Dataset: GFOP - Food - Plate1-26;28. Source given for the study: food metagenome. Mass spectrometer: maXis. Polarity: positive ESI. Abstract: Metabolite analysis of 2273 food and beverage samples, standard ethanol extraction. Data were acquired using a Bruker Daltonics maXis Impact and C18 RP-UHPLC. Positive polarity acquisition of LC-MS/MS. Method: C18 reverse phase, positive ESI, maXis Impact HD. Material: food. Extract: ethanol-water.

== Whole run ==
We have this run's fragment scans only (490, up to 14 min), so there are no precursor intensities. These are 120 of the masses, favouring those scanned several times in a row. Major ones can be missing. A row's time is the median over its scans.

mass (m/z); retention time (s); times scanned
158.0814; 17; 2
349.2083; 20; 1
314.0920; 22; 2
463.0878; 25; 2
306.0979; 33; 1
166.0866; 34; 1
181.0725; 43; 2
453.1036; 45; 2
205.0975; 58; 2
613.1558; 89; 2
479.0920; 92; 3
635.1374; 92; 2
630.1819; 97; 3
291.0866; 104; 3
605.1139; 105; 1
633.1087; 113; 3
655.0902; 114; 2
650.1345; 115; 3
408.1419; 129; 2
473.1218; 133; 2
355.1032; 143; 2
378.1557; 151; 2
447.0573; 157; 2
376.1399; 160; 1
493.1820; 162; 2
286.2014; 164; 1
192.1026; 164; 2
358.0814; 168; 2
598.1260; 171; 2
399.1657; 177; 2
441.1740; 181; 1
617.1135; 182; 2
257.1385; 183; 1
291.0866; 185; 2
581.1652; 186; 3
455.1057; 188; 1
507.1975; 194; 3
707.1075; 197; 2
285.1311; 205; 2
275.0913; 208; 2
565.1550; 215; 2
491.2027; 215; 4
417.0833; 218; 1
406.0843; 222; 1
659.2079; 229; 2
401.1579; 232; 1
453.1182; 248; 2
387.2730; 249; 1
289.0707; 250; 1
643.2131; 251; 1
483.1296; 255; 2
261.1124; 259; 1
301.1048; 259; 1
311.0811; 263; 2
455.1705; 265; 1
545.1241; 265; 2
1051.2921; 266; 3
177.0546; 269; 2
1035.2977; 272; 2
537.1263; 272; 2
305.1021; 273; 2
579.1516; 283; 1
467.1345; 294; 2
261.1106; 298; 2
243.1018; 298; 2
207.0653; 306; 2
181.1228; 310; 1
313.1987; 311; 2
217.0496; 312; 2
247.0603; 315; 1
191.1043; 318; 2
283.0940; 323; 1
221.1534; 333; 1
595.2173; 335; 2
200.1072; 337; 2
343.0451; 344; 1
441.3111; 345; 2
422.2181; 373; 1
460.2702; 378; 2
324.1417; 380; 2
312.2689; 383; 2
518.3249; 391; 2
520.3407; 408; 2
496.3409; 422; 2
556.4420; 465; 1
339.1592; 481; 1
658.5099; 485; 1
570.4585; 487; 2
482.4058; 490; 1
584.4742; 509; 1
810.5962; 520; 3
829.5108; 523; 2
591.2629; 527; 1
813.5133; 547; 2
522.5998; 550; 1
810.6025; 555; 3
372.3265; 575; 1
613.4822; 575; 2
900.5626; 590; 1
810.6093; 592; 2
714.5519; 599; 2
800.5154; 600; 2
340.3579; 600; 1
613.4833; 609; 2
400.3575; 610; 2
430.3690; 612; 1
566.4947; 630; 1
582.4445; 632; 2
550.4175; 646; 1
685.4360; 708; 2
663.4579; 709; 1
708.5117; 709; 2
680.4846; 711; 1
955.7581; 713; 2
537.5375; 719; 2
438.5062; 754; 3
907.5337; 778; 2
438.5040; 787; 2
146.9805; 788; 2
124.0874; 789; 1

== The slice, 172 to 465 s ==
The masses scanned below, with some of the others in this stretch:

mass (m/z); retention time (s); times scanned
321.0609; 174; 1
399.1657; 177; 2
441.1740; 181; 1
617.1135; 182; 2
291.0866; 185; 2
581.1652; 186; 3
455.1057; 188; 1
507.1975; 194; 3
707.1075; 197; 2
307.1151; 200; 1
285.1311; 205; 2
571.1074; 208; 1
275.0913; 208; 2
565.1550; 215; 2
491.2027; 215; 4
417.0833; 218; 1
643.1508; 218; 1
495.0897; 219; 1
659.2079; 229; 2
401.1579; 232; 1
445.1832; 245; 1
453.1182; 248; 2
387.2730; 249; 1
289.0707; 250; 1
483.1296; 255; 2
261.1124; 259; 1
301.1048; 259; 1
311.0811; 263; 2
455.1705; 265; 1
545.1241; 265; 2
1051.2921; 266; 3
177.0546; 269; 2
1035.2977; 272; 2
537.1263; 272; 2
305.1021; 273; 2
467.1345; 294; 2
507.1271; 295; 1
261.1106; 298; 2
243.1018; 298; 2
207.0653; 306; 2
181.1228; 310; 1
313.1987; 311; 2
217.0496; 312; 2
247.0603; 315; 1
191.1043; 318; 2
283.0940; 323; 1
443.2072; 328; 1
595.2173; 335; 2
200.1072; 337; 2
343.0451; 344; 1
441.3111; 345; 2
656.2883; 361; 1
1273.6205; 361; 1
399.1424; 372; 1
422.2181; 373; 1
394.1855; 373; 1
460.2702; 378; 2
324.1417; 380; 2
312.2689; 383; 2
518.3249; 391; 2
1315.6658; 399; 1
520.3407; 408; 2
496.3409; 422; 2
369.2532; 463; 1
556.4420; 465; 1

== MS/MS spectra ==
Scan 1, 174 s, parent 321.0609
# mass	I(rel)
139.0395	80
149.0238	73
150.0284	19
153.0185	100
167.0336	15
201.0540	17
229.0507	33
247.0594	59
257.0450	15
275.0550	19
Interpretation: [M+H]+ of C15H12O8; best candidate, uncertain: Dihydromyricetin, O=C1c2c(O)cc(O)cc2OC(c2cc(O)c(O)c(O)c2)C1O. Confidence 0.63. Likely class: Flavonoids.
Annotated peaks:
- m/z 139.0395 C7H7O3+
- m/z 149.0238 C8H5O3+
- m/z 153.0185 C7H5O4+
- m/z 167.0336 C8H7O4+
- m/z 229.0507 C13H9O4+ (loss of C2H4O4)
- m/z 247.0594 C13H11O5+ (loss of C2H2O3)
- m/z 257.0450 C14H9O5+ (loss of CH2O2 + H2O)
- m/z 275.0550 C14H11O6+ (loss of CH2O2)
Structure candidates for C15H12O8 [M+H]+, most likely first:
- Dihydromyricetin, O=C1c2c(O)cc(O)cc2OC(c2cc(O)c(O)c(O)c2)C1O 63%
- O=C1C(O)c2c(O)cc(O)cc2OC1c1ccc(O)c(O)c1O 15%
- O=C1c2c(O)cc(O)cc2OC(c2cc(O)c(O)cc2O)C1O 5%
- O=C1c2c(O)cc(O)cc2OC(c2c(O)cc(O)cc2O)C1O 5%
- something else 12%

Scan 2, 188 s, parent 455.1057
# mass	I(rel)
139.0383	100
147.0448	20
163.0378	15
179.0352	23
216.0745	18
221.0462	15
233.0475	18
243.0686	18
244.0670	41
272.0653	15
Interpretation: Ranked ion formulas (unconfirmed): C18H23N4O6S2+, score 0.13.

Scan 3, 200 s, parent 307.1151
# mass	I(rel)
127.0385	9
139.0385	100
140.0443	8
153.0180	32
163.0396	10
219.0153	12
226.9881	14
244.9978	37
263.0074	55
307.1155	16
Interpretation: [M+Na]+ of C14H20O6; a weak lead is Phenylethyl 2-Glucoside, OCC1OC(OCCc2ccccc2)C(O)C(O)C1O or something close to it. Another ion of the same compound would help confirm this. Confidence 0.55.
Annotated peaks:
- m/z 127.0385 C6H7O3+
- m/z 139.0385 C7H7O3+
- m/z 153.0180 C7H5O4+
- m/z 163.0396 C9H7O3+
- m/z 307.1155 C14H20NaO6+ (precursor)

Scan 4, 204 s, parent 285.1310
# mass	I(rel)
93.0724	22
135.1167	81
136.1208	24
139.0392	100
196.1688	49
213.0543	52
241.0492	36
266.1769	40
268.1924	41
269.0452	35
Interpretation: By mass alone: 135.1167 C10H15+.

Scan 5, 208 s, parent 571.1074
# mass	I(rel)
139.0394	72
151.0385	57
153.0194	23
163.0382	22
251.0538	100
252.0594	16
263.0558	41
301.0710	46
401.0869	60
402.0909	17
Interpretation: Ion C27H23O14+, likely [M+H]+ of C27H22O14; structure open. Confidence 0.97. Likely class: Flavonoids.
Annotated peaks:
- m/z 139.0394 C7H7O3+
- m/z 151.0385 C8H7O3+
- m/z 153.0194 C7H5O4+
- m/z 263.0558 C13H11O6+
- m/z 301.0710 C16H13O6+
- m/z 401.0869 C20H17O9+

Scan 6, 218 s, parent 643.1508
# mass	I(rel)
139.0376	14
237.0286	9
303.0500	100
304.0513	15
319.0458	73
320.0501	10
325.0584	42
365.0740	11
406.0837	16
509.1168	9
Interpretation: Ion C27H31O18+, likely [M+H]+ of C27H30O18; structure open. Confidence 0.84. Likely class: Flavonoids.
Annotated peaks:
- m/z 303.0500 C15H11O7+
- m/z 319.0458 C15H11O8+
- m/z 365.0740 C13H17O12+
- m/z 509.1168 C19H25O16+

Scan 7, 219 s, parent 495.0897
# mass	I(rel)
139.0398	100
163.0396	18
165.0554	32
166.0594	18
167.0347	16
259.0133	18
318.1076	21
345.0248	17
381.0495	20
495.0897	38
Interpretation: By mass alone: 139.0398 C7H7O3+. Ranked ion formulas (unconfirmed): C12H25N4O13P2+, score 0.17.

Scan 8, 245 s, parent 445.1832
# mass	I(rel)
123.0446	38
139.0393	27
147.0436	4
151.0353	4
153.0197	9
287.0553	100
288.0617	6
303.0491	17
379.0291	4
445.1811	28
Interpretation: By mass alone: 139.0393 C7H7O3+, 123.0446 C7H7O2+.

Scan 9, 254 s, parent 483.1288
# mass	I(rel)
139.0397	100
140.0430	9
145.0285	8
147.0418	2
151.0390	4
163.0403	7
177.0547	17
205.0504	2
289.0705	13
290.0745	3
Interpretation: [M+H]+ of C25H22O10; a weak lead is Epigallocatechin-3-O-ferulate, COc1cc(C=CC(=O)OC2Cc3c(O)cc(O)cc3OC2c2cc(O)c(O)c(O)c2)ccc1O or something close to it. Confidence 0.52. Likely class: Flavonoids.
Annotated peaks:
- m/z 139.0397 C7H7O3+
- m/z 145.0285 C9H5O2+
- m/z 151.0390 C8H7O3+
- m/z 163.0403 C9H7O3+
- m/z 177.0547 C10H9O3+
- m/z 289.0705 C15H13O6+
Structure candidates for C25H22O10 [M+H]+, most likely first:
- Epigallocatechin-3-O-ferulate, COc1cc(C=CC(=O)OC2Cc3c(O)cc(O)cc3OC2c2cc(O)c(O)c(O)c2)ccc1O 36%
- something else 64%

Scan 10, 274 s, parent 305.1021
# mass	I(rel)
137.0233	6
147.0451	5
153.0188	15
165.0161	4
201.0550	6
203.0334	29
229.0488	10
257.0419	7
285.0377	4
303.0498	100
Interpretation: [M+H]+ of C16H16O6; best candidate, uncertain: Oxypeucedanin, CC(C)(O)C(O)COc1c2ccoc2cc2oc(=O)ccc12. Much of the strong signal is not assigned to this ion.

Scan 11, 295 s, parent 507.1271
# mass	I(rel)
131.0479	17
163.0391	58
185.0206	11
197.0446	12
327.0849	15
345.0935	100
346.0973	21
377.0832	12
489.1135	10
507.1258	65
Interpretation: [M+Na]+ of C25H24O10; a weak lead is O=C(C=Cc1ccccc1)OC1CC(O)(C(=O)O)CC(OC(=O)C=Cc2ccc(O)c(O)c2)C1O or something close to it. Confidence 0.52.
Annotated peaks:
- m/z 131.0479 C7H8NaO+
- m/z 163.0391 C9H7O3+
- m/z 185.0206 C9H6NaO3+
- m/z 197.0446 C9H9O5+
- m/z 327.0849 C16H16NaO6+
- m/z 345.0935 C16H18NaO7+
- m/z 377.0832 C16H18NaO9+
- m/z 507.1258 C25H24NaO10+ (precursor)
Structure candidates for C25H24O10 [M+Na]+, most likely first:
- O=C(C=Cc1ccccc1)OC1CC(O)(C(=O)O)CC(OC(=O)C=Cc2ccc(O)c(O)c2)C1O 20%
- O=C(C=Cc1ccccc1)OC1CC(O)(C(=O)O)CC(O)C1OC(=O)C=Cc1ccc(O)c(O)c1 (in silico) 4%
- something else 76%

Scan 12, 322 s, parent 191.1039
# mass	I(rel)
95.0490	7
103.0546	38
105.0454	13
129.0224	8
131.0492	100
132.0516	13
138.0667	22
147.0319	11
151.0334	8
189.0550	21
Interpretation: Not annotated.

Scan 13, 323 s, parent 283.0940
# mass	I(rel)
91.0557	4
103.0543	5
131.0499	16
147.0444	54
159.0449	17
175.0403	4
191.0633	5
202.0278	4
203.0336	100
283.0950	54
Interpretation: Ion C15H16NaO4+, likely [M+Na]+ of C15H16O4; structure open. A better scan would help confirm this. Confidence 0.76.
Annotated peaks:
- m/z 103.0543 C8H7+
- m/z 131.0499 C9H7O+
- m/z 147.0444 C9H7O2+
- m/z 159.0449 C10H7O2+
- m/z 175.0403 C10H7O3+
- m/z 203.0336 C11H7O4+ (loss of C4H9Na)
- m/z 283.0950 C15H16NaO4+ (precursor)
Structure candidates for C15H16O4 [M+Na]+, most likely first:
- Auraptenol, C=C(C)C(O)Cc1c(OC)ccc2ccc(=O)oc12 7%
- Meranzin, COc1ccc2ccc(=O)oc2c1CC1OC1(C)C 6%
- something else 87%

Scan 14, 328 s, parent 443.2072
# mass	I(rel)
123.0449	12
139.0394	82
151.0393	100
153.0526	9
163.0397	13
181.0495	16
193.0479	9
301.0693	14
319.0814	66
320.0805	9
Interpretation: Ion C25H31O7+, likely [M+H]+ of C25H30O7; structure open. Confidence 0.82.
Annotated peaks:
- m/z 123.0449 C7H7O2+
- m/z 139.0394 C7H7O3+
- m/z 151.0393 C8H7O3+
- m/z 163.0397 C9H7O3+
- m/z 181.0495 C9H9O4+
- m/z 319.0814 C16H15O7+

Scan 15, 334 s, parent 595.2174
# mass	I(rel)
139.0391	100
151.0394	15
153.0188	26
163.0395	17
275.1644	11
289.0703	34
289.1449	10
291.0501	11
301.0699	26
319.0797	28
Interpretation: [M+H]+ of C32H34O11; a weak lead is CC(C)=CCCC(C)=CCc1c(O)cc(O)c2c1OC(c1cc(O)c(O)c(O)c1)C(OC(=O)c1cc(O)c(O)c(O)c1)C2 or something close to it. Confidence 0.50.
Annotated peaks:
- m/z 139.0391 C7H7O3+
- m/z 151.0394 C8H7O3+
- m/z 153.0188 C7H5O4+
- m/z 163.0395 C9H7O3+
- m/z 275.1644 C17H23O3+
- m/z 289.0703 C15H13O6+
- m/z 289.1449 C17H21O4+
- m/z 291.0501 C14H11O7+
- m/z 301.0699 C16H13O6+
Structure candidates for C32H34O11 [M+H]+, most likely first:
- CC(C)=CCCC(C)=CCc1c(O)cc(O)c2c1OC(c1cc(O)c(O)c(O)c1)C(OC(=O)c1cc(O)c(O)c(O)c1)C2 11%
- something else 89%

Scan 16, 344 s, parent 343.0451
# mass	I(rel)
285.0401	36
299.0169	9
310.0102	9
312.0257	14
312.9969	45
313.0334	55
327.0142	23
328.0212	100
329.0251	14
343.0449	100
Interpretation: [M+H]+ of C17H10O8; best candidate, uncertain: COc1cc2c(=O)oc3c4c(cc5c(=O)oc(c1OC)c2c35)OCO4. Confidence 0.51.
Annotated peaks:
- m/z 285.0401 C15H9O6+ (loss of C2H2O2)
- m/z 313.0334 C16H9O7+ (loss of CH2O)
- m/z 343.0449 C17H11O8+ (precursor)
Structure candidates for C17H10O8 [M+H]+, most likely first:
- COc1cc2c(=O)oc3c4c(cc5c(=O)oc(c1OC)c2c35)OCO4 51%
- something else 49%

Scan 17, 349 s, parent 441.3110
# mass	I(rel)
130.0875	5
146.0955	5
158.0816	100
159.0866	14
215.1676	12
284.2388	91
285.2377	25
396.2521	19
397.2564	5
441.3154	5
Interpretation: Mass differences fit C2H7N to 396.2521. By mass alone: 158.0816 C7H12NO3+. Ranked ion formulas (unconfirmed): C27H41N2O3+, score 0.38.

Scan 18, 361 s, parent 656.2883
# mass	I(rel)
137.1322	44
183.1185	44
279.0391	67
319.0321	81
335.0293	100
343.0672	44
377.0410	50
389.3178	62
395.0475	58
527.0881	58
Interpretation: By mass alone: 137.1322 C10H17+.

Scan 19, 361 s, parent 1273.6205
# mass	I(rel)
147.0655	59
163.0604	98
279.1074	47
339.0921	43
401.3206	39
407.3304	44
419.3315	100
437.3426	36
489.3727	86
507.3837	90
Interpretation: [M+H]+ of C62H96O27; a weak lead is Floratheasaponin H, CC=C(C)C(=O)OC1C(OC(C)=O)C2(CO)C(OC(C)=O)CC3(C)C(=CCC4C5(C)CCC(OC6OC(C(=O)O)C(O)C(OC7OCC(O)C(O)C7OC7OC(C)C(O)C(O)C7O)C6OC6OC(CO)C(O)C(O)C6O)C(C)(C)C5CCC43C)C2CC1(C)C or something close to it. Confidence 0.52. Likely class: Prenol lipids.
Annotated peaks:
- m/z 147.0655 C6H11O4+
- m/z 163.0604 C6H11O5+
- m/z 279.1074 C11H19O8+
- m/z 339.0921 C12H19O11+
- m/z 401.3206 C30H41+
- m/z 407.3304 C29H43O+
- m/z 419.3315 C30H43O+
- m/z 437.3426 C30H45O2+
- m/z 489.3727 C34H49O2+
- m/z 507.3837 C34H51O3+

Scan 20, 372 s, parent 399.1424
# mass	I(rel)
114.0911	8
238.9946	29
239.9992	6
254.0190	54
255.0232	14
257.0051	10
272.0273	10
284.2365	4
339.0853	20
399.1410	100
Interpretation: Best ion formula, uncertain: C20H24NaO7+. Confidence 0.74.
Annotated peaks:
- m/z 254.0190 C12H7NaO5+•
- m/z 257.0051 C11H6NaO6+
- m/z 339.0853 C17H16NaO6+ (loss of C3H8O)
- m/z 399.1410 C20H24NaO7+ (precursor)

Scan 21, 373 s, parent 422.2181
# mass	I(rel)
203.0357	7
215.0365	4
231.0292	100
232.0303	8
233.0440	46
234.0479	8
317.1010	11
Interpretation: Best ion formula, uncertain: C22H32NO7+. Confidence 0.57.
Annotated peaks:
- m/z 231.0292 C12H7O5+
- m/z 233.0440 C12H9O5+

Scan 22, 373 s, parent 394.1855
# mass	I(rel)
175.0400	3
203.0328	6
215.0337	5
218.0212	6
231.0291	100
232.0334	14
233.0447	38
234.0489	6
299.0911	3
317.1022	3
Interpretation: Best ion formula, uncertain: C20H28NO7+. Another ion of the same compound would help confirm this. Much of the strong signal is not assigned to this ion.

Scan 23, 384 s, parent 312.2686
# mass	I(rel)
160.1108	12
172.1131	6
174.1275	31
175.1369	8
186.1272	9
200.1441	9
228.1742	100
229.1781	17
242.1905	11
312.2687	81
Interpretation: Best ion formula, uncertain: C22H34N+. Confidence 0.79.
Annotated peaks:
- m/z 172.1131 C12H14N+
- m/z 174.1275 C12H16N+
- m/z 186.1272 C13H16N+
- m/z 200.1441 C14H18N+
- m/z 228.1742 C16H22N+ (loss of C6H12)
- m/z 242.1905 C17H24N+ (loss of C5H10)
- m/z 312.2687 C22H34N+ (precursor)

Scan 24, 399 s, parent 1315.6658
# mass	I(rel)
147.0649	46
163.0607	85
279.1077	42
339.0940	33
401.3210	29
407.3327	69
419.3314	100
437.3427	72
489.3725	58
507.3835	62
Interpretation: Ion C65H103O27+, likely [M+H]+ of C65H102O27; structure open. Confidence 0.74.
Annotated peaks:
- m/z 147.0649 C6H11O4+
- m/z 163.0607 C6H11O5+
- m/z 279.1077 C11H19O8+
- m/z 339.0940 C12H19O11+
- m/z 401.3210 C30H41+
- m/z 407.3327 C29H43O+
- m/z 419.3314 C30H43O+
- m/z 437.3427 C30H45O2+
- m/z 489.3725 C34H49O2+
- m/z 507.3835 C34H51O3+

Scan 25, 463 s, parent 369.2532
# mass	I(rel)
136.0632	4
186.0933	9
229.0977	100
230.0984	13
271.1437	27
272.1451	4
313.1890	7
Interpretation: [M+H]+ of C23H32N2O2, probably 1-tert-butyl-3-[4-phenoxy-2,6-di(propan-2-yl)phenyl]urea, CC(C)c1cc(Oc2ccccc2)cc(C(C)C)c1NC(=O)NC(C)(C)C. Confidence 0.75. Likely class: Benzene and substituted derivatives.
Annotated peaks:
- m/z 229.0977 C13H13N2O2+
- m/z 271.1437 C16H19N2O2+ (loss of C7H14)
Structure candidates for C23H32N2O2 [M+H]+, most likely first:
- 1-tert-butyl-3-[4-phenoxy-2,6-di(propan-2-yl)phenyl]urea, CC(C)c1cc(Oc2ccccc2)cc(C(C)C)c1NC(=O)NC(C)(C)C 75%
- something else 25%

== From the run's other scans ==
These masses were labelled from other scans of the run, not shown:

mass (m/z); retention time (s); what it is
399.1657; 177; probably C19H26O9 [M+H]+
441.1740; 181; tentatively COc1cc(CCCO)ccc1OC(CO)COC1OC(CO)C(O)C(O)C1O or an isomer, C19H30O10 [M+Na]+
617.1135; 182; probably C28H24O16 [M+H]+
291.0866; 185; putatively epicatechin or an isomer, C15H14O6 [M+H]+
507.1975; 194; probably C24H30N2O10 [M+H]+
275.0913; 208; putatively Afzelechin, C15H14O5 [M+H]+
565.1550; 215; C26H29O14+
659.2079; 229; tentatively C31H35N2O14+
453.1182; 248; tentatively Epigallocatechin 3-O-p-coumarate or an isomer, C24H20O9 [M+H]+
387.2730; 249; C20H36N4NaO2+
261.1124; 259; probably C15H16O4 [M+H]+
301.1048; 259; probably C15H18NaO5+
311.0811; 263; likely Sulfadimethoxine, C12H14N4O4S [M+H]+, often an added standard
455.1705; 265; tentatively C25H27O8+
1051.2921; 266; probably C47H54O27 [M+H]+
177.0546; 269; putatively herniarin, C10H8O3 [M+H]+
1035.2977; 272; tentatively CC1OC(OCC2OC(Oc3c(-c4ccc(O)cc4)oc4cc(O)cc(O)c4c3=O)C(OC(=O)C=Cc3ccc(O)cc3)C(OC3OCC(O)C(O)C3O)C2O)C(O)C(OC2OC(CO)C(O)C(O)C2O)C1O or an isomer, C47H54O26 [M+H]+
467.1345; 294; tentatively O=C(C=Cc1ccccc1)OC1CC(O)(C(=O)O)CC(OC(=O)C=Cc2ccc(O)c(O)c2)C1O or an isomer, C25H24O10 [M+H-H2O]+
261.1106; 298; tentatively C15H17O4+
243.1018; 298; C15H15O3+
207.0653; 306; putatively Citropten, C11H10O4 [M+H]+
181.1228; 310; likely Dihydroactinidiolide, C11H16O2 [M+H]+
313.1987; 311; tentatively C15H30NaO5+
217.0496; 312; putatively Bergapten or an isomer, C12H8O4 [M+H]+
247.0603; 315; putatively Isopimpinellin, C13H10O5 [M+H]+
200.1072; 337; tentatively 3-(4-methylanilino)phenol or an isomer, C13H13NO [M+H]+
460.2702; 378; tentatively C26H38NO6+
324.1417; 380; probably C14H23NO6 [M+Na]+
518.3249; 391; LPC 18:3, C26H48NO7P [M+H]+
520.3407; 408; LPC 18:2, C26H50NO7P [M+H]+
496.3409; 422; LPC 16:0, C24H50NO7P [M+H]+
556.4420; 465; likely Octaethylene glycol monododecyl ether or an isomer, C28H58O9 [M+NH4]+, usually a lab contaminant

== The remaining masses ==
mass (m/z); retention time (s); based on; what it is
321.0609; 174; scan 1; tentatively Dihydromyricetin, C15H12O8 [M+H]+
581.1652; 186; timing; probably [2M+H]+ of the molecule that gives 291.0866 (putatively epicatechin or an isomer)
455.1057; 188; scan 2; unlabelled
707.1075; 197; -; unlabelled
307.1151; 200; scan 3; tentatively Phenylethyl 2-Glucoside or an isomer, C14H20O6 [M+Na]+
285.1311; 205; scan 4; unlabelled
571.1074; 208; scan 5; probably C27H22O14 [M+H]+
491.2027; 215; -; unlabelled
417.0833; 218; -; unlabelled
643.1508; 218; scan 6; probably C27H30O18 [M+H]+
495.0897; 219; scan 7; unlabelled
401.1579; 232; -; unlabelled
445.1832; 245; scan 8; unlabelled
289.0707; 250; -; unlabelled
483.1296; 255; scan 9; tentatively Epigallocatechin-3-O-ferulate or an isomer, C25H22O10 [M+H]+
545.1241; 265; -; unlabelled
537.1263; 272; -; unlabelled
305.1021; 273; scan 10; tentatively Oxypeucedanin, C16H16O6 [M+H]+ (the spectrum may be mixed)
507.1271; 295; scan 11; tentatively O=C(C=Cc1ccccc1)OC1CC(O)(C(=O)O)CC(OC(=O)C=Cc2ccc(O)c(O)c2)C1O or an isomer, C25H24O10 [M+Na]+
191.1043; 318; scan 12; unlabelled
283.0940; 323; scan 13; probably C15H16O4 [M+Na]+
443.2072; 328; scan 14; probably C25H30O7 [M+H]+
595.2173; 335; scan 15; tentatively CC(C)=CCCC(C)=CCc1c(O)cc(O)c2c1OC(c1cc(O)c(O)c(O)c1)C(OC(=O)c1cc(O)c(O)c(O)c1)C2 or an isomer, C32H34O11 [M+H]+
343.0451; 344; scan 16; tentatively COc1cc2c(=O)oc3c4c(cc5c(=O)oc(c1OC)c2c35)OCO4, C17H10O8 [M+H]+
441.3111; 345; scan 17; unlabelled
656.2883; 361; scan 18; unlabelled
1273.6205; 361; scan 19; tentatively Floratheasaponin H or an isomer, C62H96O27 [M+H]+
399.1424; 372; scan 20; tentatively C20H24NaO7+
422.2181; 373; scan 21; tentatively C22H32NO7+
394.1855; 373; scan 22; tentatively C20H28NO7+ (the spectrum may be mixed)
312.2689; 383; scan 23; tentatively C22H34N+
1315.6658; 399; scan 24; probably C65H102O27 [M+H]+
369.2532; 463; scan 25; likely 1-tert-butyl-3-[4-phenoxy-2,6-di(propan-2-yl)phenyl]urea, C23H32N2O2 [M+H]+

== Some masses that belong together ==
- At 185 s, 2 masses probably come from one molecule, putatively epicatechin or an isomer (C15H14O6): 291.0866 [M+H]+ and 581.1652 [2M+H]+.